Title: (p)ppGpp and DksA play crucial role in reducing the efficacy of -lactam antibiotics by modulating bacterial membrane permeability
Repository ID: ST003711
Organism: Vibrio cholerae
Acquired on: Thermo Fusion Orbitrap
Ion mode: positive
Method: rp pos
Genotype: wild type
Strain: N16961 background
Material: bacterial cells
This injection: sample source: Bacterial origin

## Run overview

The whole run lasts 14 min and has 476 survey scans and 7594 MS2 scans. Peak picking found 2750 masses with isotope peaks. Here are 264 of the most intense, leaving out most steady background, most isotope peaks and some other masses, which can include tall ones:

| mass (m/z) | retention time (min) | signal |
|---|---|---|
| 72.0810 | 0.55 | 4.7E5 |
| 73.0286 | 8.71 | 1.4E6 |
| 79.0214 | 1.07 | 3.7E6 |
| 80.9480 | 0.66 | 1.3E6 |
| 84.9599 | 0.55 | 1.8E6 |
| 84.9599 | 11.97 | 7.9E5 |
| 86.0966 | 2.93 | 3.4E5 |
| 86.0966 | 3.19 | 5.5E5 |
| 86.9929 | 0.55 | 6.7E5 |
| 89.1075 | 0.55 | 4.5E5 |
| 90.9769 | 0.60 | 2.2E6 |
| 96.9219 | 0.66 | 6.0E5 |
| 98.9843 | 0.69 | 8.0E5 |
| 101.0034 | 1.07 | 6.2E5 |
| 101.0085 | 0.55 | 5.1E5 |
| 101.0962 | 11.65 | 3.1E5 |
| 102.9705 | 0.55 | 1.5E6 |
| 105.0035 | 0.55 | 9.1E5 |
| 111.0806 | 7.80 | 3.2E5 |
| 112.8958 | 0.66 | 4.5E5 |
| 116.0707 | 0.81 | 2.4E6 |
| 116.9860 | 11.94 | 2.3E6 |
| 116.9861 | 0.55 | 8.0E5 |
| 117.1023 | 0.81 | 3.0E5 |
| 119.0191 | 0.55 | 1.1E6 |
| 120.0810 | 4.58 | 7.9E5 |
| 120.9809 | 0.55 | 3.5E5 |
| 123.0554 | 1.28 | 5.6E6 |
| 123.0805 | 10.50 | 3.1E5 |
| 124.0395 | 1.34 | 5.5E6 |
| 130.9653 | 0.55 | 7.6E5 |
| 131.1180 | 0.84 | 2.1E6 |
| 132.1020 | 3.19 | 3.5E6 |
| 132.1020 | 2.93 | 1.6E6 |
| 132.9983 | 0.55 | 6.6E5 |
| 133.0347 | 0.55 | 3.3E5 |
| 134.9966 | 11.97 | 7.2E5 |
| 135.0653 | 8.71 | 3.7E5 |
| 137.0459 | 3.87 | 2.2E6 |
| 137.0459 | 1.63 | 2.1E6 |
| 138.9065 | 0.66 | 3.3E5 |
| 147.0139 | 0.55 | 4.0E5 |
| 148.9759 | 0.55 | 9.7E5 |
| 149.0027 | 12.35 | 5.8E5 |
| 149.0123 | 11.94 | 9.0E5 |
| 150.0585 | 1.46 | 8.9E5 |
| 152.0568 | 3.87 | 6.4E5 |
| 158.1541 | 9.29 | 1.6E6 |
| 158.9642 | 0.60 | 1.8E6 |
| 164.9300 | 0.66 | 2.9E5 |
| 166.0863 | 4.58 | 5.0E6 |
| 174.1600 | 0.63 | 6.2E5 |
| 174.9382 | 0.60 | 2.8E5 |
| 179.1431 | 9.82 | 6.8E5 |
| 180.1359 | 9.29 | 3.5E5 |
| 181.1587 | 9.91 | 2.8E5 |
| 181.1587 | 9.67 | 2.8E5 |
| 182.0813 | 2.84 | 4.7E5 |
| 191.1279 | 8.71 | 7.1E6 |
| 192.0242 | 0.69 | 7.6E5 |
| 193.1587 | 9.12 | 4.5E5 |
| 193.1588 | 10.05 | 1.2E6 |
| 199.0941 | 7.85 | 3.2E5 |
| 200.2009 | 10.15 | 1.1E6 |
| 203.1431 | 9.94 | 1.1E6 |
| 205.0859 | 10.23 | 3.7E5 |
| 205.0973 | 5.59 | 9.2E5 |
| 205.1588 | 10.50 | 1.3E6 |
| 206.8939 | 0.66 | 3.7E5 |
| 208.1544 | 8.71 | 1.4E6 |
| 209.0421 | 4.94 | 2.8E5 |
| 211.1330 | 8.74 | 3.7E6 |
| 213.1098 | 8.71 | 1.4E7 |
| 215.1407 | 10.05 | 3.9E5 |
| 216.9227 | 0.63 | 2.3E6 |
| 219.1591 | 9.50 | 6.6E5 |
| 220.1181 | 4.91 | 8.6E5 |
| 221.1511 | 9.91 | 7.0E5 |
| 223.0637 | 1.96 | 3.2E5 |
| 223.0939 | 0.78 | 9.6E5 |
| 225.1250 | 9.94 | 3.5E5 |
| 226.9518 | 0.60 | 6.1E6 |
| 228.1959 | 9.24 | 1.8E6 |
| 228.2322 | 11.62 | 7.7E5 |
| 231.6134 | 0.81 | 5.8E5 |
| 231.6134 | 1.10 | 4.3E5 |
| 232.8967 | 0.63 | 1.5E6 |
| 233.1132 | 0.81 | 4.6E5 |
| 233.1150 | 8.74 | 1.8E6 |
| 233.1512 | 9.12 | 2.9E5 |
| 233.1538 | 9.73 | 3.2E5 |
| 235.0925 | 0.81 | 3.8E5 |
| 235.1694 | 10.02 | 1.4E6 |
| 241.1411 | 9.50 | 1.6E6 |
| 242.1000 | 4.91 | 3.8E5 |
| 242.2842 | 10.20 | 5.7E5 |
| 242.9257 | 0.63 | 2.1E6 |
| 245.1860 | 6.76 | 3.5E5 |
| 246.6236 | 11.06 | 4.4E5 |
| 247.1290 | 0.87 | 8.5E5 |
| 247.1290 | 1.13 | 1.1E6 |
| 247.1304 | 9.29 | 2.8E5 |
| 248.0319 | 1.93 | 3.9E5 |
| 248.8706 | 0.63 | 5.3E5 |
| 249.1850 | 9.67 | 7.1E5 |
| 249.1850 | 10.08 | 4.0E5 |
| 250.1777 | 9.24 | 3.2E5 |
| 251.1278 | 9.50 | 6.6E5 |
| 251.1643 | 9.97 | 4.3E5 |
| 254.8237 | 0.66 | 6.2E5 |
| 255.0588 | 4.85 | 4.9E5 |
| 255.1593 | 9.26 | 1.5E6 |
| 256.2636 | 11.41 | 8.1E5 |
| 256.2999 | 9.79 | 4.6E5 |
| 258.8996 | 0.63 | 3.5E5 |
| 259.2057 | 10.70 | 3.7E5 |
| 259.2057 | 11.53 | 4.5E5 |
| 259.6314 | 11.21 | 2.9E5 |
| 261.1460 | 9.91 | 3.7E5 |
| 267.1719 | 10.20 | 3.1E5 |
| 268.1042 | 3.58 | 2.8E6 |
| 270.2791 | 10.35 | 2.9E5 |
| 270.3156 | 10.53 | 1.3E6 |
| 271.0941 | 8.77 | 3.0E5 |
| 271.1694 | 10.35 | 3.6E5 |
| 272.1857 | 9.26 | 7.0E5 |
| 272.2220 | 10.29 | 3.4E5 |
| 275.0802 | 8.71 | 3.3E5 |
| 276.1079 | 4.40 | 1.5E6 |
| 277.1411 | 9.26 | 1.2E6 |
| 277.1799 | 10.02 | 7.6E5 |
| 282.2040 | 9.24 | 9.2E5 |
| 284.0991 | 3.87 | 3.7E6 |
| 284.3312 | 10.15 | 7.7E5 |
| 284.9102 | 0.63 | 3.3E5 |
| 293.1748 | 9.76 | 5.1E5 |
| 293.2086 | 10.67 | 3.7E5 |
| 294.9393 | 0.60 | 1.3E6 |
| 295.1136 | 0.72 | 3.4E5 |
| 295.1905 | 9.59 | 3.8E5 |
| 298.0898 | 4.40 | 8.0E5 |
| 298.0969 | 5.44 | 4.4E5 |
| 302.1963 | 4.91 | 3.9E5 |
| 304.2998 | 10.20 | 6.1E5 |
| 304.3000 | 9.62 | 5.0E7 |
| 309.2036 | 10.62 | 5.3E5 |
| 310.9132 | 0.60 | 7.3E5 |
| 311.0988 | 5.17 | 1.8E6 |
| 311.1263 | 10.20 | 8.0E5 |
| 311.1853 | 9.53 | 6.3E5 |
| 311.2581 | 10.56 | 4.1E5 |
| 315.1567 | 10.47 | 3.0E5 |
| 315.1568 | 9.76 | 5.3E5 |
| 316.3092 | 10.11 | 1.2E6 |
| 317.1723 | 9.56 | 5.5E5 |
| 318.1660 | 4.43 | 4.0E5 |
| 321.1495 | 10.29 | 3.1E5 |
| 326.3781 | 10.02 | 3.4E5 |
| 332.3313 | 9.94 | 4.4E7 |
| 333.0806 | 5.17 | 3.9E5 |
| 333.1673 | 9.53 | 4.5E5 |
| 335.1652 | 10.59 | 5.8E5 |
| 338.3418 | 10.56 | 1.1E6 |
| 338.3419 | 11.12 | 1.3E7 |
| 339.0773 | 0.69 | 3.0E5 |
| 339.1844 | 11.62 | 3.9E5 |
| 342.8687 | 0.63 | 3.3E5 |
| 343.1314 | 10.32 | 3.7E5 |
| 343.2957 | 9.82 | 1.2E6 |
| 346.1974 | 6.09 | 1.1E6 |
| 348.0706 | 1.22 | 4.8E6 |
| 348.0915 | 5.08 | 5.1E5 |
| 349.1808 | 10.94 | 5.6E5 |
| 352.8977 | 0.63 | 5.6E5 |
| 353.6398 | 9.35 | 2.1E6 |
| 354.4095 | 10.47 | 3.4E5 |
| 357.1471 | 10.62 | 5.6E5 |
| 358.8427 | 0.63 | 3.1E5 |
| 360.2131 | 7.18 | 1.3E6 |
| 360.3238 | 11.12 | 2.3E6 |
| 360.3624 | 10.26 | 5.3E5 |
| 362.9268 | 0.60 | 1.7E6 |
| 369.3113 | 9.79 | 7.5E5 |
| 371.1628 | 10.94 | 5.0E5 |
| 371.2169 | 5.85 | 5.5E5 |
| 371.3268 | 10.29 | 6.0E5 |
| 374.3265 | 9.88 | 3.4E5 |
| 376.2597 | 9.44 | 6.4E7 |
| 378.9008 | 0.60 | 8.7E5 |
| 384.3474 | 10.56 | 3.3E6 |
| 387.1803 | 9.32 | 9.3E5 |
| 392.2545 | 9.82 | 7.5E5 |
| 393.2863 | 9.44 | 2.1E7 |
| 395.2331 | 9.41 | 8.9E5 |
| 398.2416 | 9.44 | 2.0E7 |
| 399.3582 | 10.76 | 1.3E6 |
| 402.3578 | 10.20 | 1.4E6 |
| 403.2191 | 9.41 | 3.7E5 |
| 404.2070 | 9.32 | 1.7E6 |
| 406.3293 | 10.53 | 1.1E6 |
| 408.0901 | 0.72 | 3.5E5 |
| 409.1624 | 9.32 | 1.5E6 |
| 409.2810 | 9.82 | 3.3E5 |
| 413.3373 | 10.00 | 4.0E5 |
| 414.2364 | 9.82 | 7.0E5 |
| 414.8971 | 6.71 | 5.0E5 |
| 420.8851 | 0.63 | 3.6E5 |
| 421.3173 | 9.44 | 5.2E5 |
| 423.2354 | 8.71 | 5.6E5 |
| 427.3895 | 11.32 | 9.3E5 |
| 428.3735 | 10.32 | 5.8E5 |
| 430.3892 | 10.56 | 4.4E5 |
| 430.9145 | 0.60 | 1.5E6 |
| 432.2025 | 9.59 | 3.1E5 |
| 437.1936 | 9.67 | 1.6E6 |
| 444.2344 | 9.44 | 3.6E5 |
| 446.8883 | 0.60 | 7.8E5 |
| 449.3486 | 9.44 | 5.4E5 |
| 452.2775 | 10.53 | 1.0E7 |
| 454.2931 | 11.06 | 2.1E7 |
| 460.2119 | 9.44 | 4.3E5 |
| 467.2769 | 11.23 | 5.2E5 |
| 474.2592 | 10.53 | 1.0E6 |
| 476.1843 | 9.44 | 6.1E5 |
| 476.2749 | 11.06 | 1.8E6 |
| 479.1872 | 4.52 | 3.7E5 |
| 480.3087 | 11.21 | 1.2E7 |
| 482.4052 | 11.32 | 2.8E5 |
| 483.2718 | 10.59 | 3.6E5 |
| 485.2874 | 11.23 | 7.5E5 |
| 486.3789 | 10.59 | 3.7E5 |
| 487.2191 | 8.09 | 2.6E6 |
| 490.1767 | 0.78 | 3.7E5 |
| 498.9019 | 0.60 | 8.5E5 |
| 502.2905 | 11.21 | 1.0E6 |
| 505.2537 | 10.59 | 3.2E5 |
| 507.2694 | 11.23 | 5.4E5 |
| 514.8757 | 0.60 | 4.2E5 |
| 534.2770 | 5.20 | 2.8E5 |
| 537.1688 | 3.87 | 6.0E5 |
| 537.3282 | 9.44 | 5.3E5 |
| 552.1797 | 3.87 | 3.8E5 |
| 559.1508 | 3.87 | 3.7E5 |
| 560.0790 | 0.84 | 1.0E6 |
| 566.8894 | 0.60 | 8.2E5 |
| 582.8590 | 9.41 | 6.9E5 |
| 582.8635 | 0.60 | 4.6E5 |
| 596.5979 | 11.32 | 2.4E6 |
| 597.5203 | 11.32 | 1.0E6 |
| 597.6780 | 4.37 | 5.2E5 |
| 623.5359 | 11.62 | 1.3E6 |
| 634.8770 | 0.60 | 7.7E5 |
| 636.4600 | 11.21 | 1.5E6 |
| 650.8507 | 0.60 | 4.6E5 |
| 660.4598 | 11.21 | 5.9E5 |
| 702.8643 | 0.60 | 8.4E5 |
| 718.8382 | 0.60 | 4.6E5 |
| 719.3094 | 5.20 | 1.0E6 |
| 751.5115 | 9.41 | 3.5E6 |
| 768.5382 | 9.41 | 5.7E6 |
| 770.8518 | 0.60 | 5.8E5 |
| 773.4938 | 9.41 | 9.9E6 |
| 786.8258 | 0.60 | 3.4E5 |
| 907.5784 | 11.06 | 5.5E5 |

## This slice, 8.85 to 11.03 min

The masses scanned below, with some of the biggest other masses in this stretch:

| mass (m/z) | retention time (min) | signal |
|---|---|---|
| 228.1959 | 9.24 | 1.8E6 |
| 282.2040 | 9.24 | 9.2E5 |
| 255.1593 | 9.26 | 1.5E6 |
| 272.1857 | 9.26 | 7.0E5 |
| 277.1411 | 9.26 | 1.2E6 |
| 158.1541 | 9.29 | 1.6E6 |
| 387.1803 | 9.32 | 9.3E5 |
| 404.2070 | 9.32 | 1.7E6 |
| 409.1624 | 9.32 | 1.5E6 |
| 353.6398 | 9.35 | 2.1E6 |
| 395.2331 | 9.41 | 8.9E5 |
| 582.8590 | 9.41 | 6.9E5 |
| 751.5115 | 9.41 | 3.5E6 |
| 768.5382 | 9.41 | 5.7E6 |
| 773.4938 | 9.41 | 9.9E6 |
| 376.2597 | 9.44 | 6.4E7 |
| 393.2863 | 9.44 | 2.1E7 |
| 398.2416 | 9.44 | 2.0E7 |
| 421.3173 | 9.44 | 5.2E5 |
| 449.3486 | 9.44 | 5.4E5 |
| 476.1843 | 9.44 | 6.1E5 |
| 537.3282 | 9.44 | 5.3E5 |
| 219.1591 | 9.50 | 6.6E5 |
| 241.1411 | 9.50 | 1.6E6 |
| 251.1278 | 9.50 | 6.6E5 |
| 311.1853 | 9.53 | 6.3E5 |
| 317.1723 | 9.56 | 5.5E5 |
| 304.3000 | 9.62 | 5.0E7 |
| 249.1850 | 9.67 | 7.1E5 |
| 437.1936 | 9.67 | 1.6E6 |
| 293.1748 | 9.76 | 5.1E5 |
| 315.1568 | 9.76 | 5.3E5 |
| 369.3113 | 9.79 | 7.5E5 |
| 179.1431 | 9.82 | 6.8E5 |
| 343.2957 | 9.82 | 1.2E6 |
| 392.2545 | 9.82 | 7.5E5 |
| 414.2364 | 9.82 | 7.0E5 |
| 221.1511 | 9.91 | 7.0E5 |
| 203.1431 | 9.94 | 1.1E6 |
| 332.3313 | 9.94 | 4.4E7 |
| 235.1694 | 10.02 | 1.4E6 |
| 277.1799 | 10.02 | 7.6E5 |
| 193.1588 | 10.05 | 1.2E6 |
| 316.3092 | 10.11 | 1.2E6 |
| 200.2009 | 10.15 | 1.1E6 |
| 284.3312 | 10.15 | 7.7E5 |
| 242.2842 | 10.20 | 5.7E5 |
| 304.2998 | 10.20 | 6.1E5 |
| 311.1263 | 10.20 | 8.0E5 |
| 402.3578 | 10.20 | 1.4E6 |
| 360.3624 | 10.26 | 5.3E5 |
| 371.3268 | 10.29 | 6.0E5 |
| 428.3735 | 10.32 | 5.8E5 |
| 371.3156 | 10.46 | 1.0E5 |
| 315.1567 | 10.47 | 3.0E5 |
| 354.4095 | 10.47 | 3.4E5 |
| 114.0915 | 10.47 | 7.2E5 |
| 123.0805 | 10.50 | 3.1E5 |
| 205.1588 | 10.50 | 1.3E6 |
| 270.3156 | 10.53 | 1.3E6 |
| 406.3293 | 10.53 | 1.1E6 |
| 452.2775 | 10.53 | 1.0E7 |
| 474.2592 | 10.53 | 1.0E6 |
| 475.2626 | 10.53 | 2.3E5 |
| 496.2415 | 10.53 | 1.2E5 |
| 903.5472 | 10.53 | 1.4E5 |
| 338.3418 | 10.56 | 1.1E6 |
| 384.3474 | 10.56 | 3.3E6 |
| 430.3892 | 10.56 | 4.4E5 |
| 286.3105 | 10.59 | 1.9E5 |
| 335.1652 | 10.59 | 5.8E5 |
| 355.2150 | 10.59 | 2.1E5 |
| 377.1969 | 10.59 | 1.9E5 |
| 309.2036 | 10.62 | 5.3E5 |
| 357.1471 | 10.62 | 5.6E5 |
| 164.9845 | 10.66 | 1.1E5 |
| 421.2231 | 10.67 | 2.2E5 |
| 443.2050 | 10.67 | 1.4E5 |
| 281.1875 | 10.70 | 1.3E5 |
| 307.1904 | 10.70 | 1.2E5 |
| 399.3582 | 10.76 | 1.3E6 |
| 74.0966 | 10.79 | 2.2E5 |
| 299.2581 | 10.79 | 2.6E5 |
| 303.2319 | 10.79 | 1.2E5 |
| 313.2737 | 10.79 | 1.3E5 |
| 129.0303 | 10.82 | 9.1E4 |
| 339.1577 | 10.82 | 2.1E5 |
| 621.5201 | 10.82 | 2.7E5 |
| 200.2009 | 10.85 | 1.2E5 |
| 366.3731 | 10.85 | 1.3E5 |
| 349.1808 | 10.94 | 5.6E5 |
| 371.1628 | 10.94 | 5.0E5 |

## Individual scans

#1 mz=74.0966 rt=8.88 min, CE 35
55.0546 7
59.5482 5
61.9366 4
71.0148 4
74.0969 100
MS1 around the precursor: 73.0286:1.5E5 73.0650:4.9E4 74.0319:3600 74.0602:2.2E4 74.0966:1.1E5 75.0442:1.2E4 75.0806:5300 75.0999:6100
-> Best ion formula, uncertain: C4H12N+.

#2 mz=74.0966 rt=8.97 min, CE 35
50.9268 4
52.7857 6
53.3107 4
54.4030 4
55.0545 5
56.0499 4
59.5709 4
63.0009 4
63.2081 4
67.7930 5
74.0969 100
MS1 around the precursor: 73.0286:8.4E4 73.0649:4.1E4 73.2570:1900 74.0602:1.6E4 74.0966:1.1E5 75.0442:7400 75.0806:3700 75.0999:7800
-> Best ion formula, uncertain: C4H12N+.

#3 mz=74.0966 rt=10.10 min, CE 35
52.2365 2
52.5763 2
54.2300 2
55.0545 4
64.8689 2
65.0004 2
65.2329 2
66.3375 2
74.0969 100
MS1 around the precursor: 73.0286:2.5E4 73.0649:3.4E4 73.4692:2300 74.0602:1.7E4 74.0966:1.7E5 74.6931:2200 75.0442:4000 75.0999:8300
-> Best ion formula, uncertain: C4H12N+. This scan alone may not settle the call.

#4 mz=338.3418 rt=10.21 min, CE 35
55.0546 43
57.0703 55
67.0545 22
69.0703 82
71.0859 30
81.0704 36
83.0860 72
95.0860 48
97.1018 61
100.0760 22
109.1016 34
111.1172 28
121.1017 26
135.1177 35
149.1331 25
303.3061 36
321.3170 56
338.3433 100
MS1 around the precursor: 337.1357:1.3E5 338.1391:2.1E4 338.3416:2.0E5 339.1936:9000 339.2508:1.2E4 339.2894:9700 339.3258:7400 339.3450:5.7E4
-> C22H43NO, seen as [M+H]+: FA 22:1 amide. (fatty acid amide)

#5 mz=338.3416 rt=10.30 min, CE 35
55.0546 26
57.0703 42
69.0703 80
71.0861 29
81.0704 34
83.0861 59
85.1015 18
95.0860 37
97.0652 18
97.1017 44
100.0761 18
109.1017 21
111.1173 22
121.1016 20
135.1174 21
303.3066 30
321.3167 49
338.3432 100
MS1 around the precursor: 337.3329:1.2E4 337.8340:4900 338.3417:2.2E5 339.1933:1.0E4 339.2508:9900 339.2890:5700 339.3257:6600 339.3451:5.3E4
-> Lipid FA 22:1 amide (C22H43NO, [M+H]+), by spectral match. Double-bond position and branching are not determined. (fatty acid amide)

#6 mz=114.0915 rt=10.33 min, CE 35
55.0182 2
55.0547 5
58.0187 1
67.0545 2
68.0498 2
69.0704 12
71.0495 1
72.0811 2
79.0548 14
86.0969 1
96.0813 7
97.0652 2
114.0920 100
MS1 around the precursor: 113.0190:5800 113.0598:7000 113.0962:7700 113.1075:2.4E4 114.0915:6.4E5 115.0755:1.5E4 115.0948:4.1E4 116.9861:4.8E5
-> Ion formula C6H12NO+; adduct and structure open.

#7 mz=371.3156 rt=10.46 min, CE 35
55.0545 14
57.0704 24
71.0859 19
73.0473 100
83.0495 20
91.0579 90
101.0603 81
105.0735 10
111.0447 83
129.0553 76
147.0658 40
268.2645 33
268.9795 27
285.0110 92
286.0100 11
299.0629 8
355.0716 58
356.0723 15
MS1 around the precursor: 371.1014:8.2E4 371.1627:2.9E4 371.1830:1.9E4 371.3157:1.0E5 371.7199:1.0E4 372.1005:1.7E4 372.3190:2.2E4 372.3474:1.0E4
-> Ion C22H43O4+, likely [M+H]+ of C22H42O4; structure open. Much of the strong signal is not assigned to this ion. The spectrum may be mixed.

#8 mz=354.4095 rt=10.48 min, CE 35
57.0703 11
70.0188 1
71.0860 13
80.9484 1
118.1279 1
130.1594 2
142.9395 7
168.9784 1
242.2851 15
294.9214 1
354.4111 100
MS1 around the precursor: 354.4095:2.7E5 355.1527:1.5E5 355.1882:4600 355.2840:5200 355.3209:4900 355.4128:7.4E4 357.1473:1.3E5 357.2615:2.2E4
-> Ion formula C24H52N+; adduct and structure open. Likely class: Organonitrogen compounds.

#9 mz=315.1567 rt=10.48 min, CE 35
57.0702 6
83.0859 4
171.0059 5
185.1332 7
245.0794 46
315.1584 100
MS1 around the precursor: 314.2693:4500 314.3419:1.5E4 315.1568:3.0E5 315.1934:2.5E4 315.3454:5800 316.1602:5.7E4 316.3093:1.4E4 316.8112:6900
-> Ion C17H24NaO4+, likely [M+Na]+ of C17H24O4; structure open. Likely class: Benzene and substituted derivatives.

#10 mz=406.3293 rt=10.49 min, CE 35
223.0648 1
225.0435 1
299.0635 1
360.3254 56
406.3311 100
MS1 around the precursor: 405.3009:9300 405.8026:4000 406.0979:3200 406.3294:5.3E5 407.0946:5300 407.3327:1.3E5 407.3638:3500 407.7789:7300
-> Ion formula C23H45NNaO3+; adduct and structure open.
Structure candidates for C23H45NO3 [M+Na]+, most likely first: Serinolamide A, CCCCCCCCCCCCCC=CCCC(=O)N(C)C(CO)COC (18%); 11-(dodecanoylamino)undecanoic acid, CCCCCCCCCCCC(=O)NCCCCCCCCCCC(=O)O (3%); something else (79%)

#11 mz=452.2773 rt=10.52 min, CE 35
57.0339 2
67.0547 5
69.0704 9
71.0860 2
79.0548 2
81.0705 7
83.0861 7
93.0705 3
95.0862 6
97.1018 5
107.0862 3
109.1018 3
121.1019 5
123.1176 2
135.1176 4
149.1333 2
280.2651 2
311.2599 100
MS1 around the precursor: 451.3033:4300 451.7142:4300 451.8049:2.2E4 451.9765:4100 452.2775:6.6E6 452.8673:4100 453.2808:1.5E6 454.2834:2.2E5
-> Lipid: LPE 16:1 (C21H42NO7P, [M+H]+).

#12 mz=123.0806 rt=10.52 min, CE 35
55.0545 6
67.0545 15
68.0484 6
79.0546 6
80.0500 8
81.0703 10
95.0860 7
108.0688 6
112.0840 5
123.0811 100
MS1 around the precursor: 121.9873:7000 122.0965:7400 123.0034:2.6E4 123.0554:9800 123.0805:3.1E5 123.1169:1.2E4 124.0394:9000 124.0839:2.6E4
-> Ion C8H11O+, likely [M+H]+ of C8H10O; structure open.
Structure candidates for C8H10O [M+H]+, most likely first: 1-Phenylethanol, CC(O)c1ccccc1 (3%); 2-Methylbenzyl alcohol, Cc1ccccc1CO (3%); 3-methylbenzyl alcohol, Cc1cccc(CO)c1 (3%); 4-Methylbenzyl alcohol, Cc1ccc(CO)cc1 (3%); 2-Phenylethanol, OCCc1ccccc1 (3%); something else (85%)

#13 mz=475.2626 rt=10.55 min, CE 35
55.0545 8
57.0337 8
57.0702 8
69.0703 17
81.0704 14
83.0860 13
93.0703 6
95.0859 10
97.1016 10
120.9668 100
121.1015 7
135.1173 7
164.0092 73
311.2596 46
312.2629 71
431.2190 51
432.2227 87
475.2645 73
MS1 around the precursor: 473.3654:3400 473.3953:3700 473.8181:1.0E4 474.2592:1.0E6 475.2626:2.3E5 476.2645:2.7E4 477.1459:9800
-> Ion formula C21H42NNaO7P+; adduct and structure open. What was isolated is the M+1 isotope of that ion.

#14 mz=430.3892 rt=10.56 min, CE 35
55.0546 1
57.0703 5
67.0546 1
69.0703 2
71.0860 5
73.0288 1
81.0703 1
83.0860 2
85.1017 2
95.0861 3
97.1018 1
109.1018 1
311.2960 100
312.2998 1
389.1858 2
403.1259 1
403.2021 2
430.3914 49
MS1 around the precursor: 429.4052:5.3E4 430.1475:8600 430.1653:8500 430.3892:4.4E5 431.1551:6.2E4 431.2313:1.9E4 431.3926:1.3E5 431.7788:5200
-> Ion formula C25H52NO4+; adduct and structure open. Likely class: Fatty Acyls.

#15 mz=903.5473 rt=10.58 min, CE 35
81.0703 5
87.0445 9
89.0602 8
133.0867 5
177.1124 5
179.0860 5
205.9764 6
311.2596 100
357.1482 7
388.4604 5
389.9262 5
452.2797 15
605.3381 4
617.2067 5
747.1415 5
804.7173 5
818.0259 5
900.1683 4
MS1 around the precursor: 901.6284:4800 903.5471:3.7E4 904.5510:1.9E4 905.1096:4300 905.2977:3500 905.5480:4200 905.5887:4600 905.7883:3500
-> Comes out with scan 11, and the two masses fit one molecule, C21H42NO7P, as [M+H]+ there and [2M+H]+ here. Tentatively the lipid LPE 16:1 (C21H42NO7P, [2M+H]+). Another ion of the same compound would help confirm this.

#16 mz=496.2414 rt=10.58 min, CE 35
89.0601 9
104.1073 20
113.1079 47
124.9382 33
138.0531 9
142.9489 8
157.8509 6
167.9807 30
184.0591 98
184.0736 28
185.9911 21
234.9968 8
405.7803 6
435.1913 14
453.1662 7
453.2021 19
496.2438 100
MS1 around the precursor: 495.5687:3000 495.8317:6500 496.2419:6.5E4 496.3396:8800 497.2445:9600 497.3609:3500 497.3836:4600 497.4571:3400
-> Comes out with scan 11, and the two masses fit one molecule, C21H42NO7P, as [M+H]+ there and [M+2Na-H]+ here. Going by this scan only: By mass alone: 113.1079 C6H13N2+, 104.1073 C5H14NO+, 89.0601 C4H9O2+. Possible markers: 104.1073 (choline).

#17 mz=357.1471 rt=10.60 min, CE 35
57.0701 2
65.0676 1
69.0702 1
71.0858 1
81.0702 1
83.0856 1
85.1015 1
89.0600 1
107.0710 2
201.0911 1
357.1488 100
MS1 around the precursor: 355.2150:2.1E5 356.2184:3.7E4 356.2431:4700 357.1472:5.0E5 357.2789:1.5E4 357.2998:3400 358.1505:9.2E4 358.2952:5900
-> Ion formula C24H21O3+; adduct and structure open. May be an in-source fragment.

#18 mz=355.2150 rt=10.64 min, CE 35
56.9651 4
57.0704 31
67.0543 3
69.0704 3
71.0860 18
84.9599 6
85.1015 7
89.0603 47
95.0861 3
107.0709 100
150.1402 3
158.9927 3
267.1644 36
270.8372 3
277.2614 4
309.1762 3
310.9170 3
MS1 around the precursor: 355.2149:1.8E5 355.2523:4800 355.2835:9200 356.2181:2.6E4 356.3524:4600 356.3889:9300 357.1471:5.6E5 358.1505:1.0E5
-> Likely 2-(2-dodecoxyethoxy)ethyl hydrogen sulfate, CCCCCCCCCCCCOCCOCCOS(=O)(=O)O or a close isomer (C16H34O6S, [M+H]+). Likely class: Organic sulfuric acids and derivatives.

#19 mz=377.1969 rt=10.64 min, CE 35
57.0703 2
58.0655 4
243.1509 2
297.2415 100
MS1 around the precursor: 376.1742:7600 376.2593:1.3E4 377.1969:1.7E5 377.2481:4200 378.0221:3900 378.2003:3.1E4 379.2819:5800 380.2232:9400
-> Elutes with scan 18, and together they fit one molecule, C16H34O6S, as [M+H]+ there and [M+Na]+ here. Mass differences fit SO3 to 297.2415. [M+Na]+ of C16H34O6S; a weak lead is 2-(2-dodecoxyethoxy)ethyl hydrogen sulfate, CCCCCCCCCCCCOCCOCCOS(=O)(=O)O or something close to it.

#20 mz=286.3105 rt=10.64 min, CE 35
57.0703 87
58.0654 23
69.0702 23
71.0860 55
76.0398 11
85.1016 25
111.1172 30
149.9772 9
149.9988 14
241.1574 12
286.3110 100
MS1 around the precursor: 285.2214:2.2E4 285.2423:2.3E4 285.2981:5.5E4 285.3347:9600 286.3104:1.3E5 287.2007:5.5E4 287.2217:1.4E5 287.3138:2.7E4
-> Ion formula C18H40NO+; adduct and structure open.

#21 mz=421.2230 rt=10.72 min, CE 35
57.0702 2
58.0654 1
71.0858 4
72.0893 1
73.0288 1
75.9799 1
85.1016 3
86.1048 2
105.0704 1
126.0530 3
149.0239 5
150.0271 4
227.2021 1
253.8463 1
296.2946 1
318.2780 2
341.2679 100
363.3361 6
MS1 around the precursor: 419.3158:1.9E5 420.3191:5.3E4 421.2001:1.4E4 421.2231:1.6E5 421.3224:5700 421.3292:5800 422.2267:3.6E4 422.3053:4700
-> Ion C18H38NaO7S+, likely [M+Na]+ of C18H38O7S; structure open. Likely class: Organic sulfuric acids and derivatives.
Structure candidates for C18H38O7S [M+Na]+, most likely first: 2-[2-(2-dodecoxyethoxy)ethoxy]ethyl hydrogen sulfate, CCCCCCCCCCCCOCCOCCOCCOS(=O)(=O)O (52%); something else (48%)

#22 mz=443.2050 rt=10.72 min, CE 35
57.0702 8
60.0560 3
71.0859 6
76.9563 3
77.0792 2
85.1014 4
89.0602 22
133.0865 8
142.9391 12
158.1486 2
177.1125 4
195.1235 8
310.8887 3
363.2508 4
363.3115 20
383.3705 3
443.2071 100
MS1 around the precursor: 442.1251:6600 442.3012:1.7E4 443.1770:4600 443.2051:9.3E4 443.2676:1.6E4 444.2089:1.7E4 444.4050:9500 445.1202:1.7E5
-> Elutes with scan 21, and together they fit one molecule, C18H38O7S, as [M+Na]+ there and [M+2Na-H]+ here. From this scan alone: Mass differences fit SO3 to 363.2508. By mass alone: 133.0865 C6H13O3+, 89.0602 C4H9O2+, 85.1014 C6H13+, 71.0859 C5H11+, 57.0702 C4H9+. Possible markers: 133.0865 (polyethylene glycol unit), 89.0602 (polyethylene glycol unit).

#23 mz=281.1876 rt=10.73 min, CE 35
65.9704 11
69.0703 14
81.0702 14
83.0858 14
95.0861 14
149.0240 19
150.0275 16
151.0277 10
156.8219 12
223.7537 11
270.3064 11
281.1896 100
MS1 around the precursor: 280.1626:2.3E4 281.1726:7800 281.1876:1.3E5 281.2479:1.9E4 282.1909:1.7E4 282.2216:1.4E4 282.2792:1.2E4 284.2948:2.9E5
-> Best ion formula, uncertain: C18H26NaO+. Another ion of the same compound would help confirm this.

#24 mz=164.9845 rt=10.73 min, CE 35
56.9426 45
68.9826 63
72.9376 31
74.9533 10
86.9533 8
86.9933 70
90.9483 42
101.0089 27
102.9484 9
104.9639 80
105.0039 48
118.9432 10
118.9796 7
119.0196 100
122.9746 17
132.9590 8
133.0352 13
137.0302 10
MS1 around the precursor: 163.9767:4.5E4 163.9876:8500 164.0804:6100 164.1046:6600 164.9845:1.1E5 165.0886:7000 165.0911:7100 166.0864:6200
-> Likely inorganic or metal-containing ion.

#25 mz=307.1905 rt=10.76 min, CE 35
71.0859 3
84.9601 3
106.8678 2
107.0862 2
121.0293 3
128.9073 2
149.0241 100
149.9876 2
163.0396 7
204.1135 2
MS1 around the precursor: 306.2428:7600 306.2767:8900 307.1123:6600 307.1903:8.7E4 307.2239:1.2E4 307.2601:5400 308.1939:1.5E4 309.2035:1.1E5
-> [M+H]+ of C18H26O4; a weak lead is 2-O-(3-methylbutyl) 1-O-pentyl benzene-1,2-dicarboxylate, CCCCCOC(=O)c1ccccc1C(=O)OCCC(C)C or something close to it. Likely class: Benzene and substituted derivatives.

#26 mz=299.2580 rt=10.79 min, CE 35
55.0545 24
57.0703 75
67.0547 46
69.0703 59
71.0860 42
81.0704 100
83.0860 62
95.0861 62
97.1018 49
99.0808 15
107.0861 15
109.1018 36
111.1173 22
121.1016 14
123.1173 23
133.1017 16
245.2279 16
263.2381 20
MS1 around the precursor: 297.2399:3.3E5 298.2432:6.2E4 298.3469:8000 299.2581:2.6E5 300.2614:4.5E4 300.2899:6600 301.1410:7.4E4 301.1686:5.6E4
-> Ion formula C18H35O3+; adduct and structure open. Likely class: Fatty Acyls.

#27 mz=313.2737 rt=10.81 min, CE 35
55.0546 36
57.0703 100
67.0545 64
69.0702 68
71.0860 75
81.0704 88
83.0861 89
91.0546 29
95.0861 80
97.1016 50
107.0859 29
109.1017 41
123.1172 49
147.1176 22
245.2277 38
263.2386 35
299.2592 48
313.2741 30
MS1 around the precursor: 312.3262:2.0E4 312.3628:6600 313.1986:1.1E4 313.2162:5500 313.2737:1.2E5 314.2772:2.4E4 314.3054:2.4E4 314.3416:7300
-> Ion formula C19H37O3+; adduct and structure open. Likely class: Fatty Acyls.

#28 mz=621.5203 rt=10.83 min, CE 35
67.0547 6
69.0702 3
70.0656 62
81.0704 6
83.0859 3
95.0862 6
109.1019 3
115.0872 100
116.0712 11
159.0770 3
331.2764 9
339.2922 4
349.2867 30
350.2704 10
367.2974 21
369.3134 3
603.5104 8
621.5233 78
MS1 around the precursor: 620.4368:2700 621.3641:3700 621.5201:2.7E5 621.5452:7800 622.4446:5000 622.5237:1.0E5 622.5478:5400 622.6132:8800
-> Ion C37H69N2O5+, likely [M+H]+ of C37H68N2O5; structure open.
Structure candidates for C37H68N2O5 [M+H]+, most likely first: CCCCCCC=CCCCCCCCC(=O)OC(C=CCCCCCC)CCCCCCC(=O)NC(CCCN)C(=O)O (49%); something else (51%)

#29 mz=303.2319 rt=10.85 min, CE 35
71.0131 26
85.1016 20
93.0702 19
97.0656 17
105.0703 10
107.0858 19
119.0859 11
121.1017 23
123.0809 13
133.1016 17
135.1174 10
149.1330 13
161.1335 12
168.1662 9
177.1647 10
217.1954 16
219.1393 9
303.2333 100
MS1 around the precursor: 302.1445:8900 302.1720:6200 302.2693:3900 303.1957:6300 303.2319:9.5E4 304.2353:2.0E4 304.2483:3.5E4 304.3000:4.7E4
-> Ion formula C20H31O2+; adduct and structure open.

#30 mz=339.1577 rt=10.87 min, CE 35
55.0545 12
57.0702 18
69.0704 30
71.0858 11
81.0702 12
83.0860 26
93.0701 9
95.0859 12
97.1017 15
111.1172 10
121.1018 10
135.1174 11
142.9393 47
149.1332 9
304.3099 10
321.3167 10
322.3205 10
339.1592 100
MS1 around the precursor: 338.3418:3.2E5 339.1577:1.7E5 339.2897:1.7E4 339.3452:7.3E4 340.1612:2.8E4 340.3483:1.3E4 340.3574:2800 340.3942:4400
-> By mass alone: 97.1017 C7H13+, 95.0859 C7H11+, 83.0860 C6H11+, 69.0704 C5H9+, 57.0702 C4H9+.

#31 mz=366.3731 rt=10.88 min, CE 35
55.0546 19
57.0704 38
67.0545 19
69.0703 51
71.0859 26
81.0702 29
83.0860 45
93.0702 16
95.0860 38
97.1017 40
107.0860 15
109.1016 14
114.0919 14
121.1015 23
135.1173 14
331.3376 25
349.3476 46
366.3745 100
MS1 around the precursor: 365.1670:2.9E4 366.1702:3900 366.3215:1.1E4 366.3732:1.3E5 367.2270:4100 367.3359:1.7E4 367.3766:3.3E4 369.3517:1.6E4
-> Mass differences fit NH3 to 349.3476, H2O + NH3 to 331.3376. Ion C24H48NO+, likely [M+H]+ of C24H47NO; structure open. Likely class: Fatty Acyls.

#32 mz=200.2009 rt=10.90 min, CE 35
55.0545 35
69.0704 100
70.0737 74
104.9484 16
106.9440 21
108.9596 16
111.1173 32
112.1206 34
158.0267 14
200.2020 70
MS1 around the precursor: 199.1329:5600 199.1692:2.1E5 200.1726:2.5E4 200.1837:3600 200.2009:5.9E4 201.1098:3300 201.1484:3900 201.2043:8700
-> Ion formula C12H26NO+; adduct and structure open.

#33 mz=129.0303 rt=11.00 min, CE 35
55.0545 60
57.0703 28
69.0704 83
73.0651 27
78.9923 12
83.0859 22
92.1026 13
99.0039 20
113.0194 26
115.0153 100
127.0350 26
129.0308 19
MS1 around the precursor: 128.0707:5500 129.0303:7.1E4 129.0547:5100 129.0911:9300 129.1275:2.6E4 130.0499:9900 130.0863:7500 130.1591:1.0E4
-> Unknown.

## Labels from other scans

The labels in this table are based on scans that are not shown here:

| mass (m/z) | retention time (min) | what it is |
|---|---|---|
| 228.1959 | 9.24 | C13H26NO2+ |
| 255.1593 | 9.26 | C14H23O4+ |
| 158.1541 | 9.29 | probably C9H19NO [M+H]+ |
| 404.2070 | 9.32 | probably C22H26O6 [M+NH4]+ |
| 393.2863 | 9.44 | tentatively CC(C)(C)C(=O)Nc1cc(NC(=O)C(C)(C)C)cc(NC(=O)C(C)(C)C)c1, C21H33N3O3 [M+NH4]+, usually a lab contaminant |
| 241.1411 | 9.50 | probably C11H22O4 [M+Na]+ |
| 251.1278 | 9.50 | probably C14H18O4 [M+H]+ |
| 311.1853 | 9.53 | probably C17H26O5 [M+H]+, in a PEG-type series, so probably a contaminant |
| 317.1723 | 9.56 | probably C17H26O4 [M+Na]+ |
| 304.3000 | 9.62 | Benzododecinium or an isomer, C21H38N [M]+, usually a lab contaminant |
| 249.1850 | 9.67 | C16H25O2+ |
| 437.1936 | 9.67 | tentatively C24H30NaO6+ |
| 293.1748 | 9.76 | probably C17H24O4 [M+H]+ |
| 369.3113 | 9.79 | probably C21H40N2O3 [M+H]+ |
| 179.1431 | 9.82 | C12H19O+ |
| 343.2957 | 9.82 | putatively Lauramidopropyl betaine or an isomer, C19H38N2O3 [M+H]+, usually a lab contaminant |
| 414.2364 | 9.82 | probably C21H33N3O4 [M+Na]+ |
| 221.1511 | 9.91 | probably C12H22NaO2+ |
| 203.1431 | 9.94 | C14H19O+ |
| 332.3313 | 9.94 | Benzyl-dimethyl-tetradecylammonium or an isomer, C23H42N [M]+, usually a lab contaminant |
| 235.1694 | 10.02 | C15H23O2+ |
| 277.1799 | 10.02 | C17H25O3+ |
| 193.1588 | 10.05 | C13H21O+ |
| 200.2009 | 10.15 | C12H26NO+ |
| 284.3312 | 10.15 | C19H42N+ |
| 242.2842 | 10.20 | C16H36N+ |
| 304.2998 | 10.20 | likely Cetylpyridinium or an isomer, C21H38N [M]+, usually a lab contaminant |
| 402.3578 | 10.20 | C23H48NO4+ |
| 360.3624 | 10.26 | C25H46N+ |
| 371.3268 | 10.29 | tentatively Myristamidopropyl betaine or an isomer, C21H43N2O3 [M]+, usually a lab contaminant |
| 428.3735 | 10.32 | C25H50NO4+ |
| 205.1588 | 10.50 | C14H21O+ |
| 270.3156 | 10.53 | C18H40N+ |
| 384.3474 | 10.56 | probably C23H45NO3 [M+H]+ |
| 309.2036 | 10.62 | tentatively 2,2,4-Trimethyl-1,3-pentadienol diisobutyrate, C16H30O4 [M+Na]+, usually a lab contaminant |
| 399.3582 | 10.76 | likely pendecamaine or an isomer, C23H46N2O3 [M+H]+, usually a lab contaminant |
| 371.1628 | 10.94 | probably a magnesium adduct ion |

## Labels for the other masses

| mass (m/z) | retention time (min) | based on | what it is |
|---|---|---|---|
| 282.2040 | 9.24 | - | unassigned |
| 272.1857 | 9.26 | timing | probably [M+NH4]+ of the molecule that gives 255.1593 (C14H22O4) |
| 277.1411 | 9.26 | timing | probably [M+Na]+ of the molecule that gives 255.1593 (C14H22O4) |
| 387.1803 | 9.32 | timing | probably [M+H]+ of the molecule that gives 404.2070 (C22H26O6) |
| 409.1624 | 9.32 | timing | probably [M+Na]+ of the molecule that gives 404.2070 (C22H26O6) |
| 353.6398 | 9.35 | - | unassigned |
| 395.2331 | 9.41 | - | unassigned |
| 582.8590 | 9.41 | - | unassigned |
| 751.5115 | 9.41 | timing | probably [2M+H]+ of the molecule that gives 393.2863 (C21H33N3O3), usually a lab contaminant |
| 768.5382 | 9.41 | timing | probably [2M+NH4]+ of the molecule that gives 393.2863 (C21H33N3O3), usually a lab contaminant |
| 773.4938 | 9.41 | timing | probably [2M+Na]+ of the molecule that gives 393.2863 (C21H33N3O3), usually a lab contaminant |
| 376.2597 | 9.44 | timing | probably [M+H]+ of the molecule that gives 393.2863 (C21H33N3O3), usually a lab contaminant |
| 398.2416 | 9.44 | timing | probably [M+Na]+ of the molecule that gives 393.2863 (C21H33N3O3), usually a lab contaminant |
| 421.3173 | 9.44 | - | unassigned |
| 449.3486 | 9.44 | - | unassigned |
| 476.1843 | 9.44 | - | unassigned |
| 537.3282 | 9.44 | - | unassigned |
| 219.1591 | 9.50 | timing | probably [M+H]+ of the molecule that gives 241.1411 (C11H22O4) |
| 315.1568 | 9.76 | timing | probably [M+Na]+ of the molecule that gives 293.1748 (C17H24O4) |
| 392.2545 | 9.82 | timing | probably [M+H]+ of the molecule that gives 414.2364 (C21H33N3O4) |
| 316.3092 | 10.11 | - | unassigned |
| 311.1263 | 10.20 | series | likely a PEG-type polymer or detergent, in a series 44.026 Da apart in neutral mass |
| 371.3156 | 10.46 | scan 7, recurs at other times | probably C22H42O4 [M+H]+ (the spectrum may be mixed) (perhaps background, or a peak's tail) |
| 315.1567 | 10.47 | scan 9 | probably C17H24O4 [M+Na]+ |
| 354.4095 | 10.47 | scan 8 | C24H52N+ |
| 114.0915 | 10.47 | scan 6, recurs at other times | C6H12NO+ (perhaps background, or a peak's tail) |
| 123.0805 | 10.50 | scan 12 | probably C8H10O [M+H]+ |
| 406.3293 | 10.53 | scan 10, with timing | probably [M+Na]+ of the molecule that gives 384.3474 (C23H45NO3) |
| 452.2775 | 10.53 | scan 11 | LPE 16:1, C21H42NO7P [M+H]+ |
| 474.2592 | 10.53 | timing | probably [M+Na]+ of the molecule that gives 452.2775 (LPE 16:1) |
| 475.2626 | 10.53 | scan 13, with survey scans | probably an isotope peak of 474.2592 |
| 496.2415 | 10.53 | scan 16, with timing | probably [M+2Na-H]+ of the molecule that gives 452.2775 (LPE 16:1) |
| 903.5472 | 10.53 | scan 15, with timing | probably [2M+H]+ of the molecule that gives 452.2775 (LPE 16:1) |
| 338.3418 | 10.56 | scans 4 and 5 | putatively FA 22:1 amide, C22H43NO [M+H]+, usually a lab contaminant |
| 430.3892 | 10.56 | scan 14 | C25H52NO4+ |
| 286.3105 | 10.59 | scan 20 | C18H40NO+ |
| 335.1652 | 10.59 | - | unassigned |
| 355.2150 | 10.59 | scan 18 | likely 2-(2-dodecoxyethoxy)ethyl hydrogen sulfate or an isomer, C16H34O6S [M+H]+, usually a lab contaminant |
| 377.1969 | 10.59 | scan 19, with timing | probably [M+Na]+ of the molecule that gives 355.2150 (likely 2-(2-dodecoxyethoxy)ethyl hydrogen sulfate or an isomer), usually a lab contaminant |
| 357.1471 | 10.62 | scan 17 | probably C24H21O3+ |
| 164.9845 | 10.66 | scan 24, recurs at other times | probably an inorganic or metal-containing ion (perhaps background, or a peak's tail) |
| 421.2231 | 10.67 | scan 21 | probably C18H38O7S [M+Na]+ |
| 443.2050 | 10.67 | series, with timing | probably [M+2Na-H]+ of the molecule that gives 421.2231 (C18H38O7S) |
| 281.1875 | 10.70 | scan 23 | tentatively C18H26NaO+ |
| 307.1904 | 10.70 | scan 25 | tentatively 2-O-(3-methylbutyl) 1-O-pentyl benzene-1,2-dicarboxylate or an isomer, C18H26O4 [M+H]+, usually a lab contaminant |
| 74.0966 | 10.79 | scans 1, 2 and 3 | tentatively C4H12N+ |
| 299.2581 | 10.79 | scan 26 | C18H35O3+ |
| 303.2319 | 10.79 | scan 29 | C20H31O2+ |
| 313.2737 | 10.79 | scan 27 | C19H37O3+ |
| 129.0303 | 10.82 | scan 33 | unassigned |
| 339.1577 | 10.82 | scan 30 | unassigned |
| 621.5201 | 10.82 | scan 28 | probably C37H68N2O5 [M+H]+ |
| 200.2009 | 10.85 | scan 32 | probably C12H26NO+ |
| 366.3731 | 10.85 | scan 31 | probably C24H47NO [M+H]+ |
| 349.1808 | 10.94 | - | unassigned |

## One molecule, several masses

- At 9.26 min, 3 masses probably come from one molecule, C14H22O4: 255.1593 [M+H]+, 277.1411 [M+Na]+ and 272.1857 [M+NH4]+.
- At 9.32 min, 3 masses probably come from one molecule, C22H26O6: 404.2070 [M+NH4]+, 387.1803 [M+H]+ and 409.1624 [M+Na]+.
- At 9.44 min, 6 masses probably come from one molecule, tentatively CC(C)(C)C(=O)Nc1cc(NC(=O)C(C)(C)C)cc(NC(=O)C(C)(C)C)c1 (C21H33N3O3), usually a lab contaminant: 393.2863 [M+NH4]+, 376.2597 [M+H]+, 398.2416 [M+Na]+, 751.5115 [2M+H]+, 773.4938 [2M+Na]+ and 768.5382 [2M+NH4]+.
- At 9.50 min, 2 masses probably come from one molecule, C11H22O4: 241.1411 [M+Na]+ and 219.1591 [M+H]+.
- At 9.76 min, 2 masses probably come from one molecule, C17H24O4: 293.1748 [M+H]+ and 315.1568 [M+Na]+.
- At 9.82 min, 2 masses probably come from one molecule, C21H33N3O4: 414.2364 [M+Na]+ and 392.2545 [M+H]+.
- At 10.53 min, 4 masses probably come from one molecule, LPE 16:1 (C21H42NO7P): 452.2775 [M+H]+, 474.2592 [M+Na]+, 496.2415 [M+2Na-H]+ and 903.5472 [2M+H]+.
- At 10.56 min, 2 masses probably come from one molecule, C23H45NO3: 384.3474 [M+H]+ and 406.3293 [M+Na]+.
- At 10.59 min, 2 masses probably come from one molecule, likely 2-(2-dodecoxyethoxy)ethyl hydrogen sulfate or an isomer (C16H34O6S), usually a lab contaminant: 355.2150 [M+H]+ and 377.1969 [M+Na]+.
- At 10.67 min, 2 masses probably come from one molecule, C18H38O7S: 421.2231 [M+Na]+ and 443.2050 [M+2Na-H]+.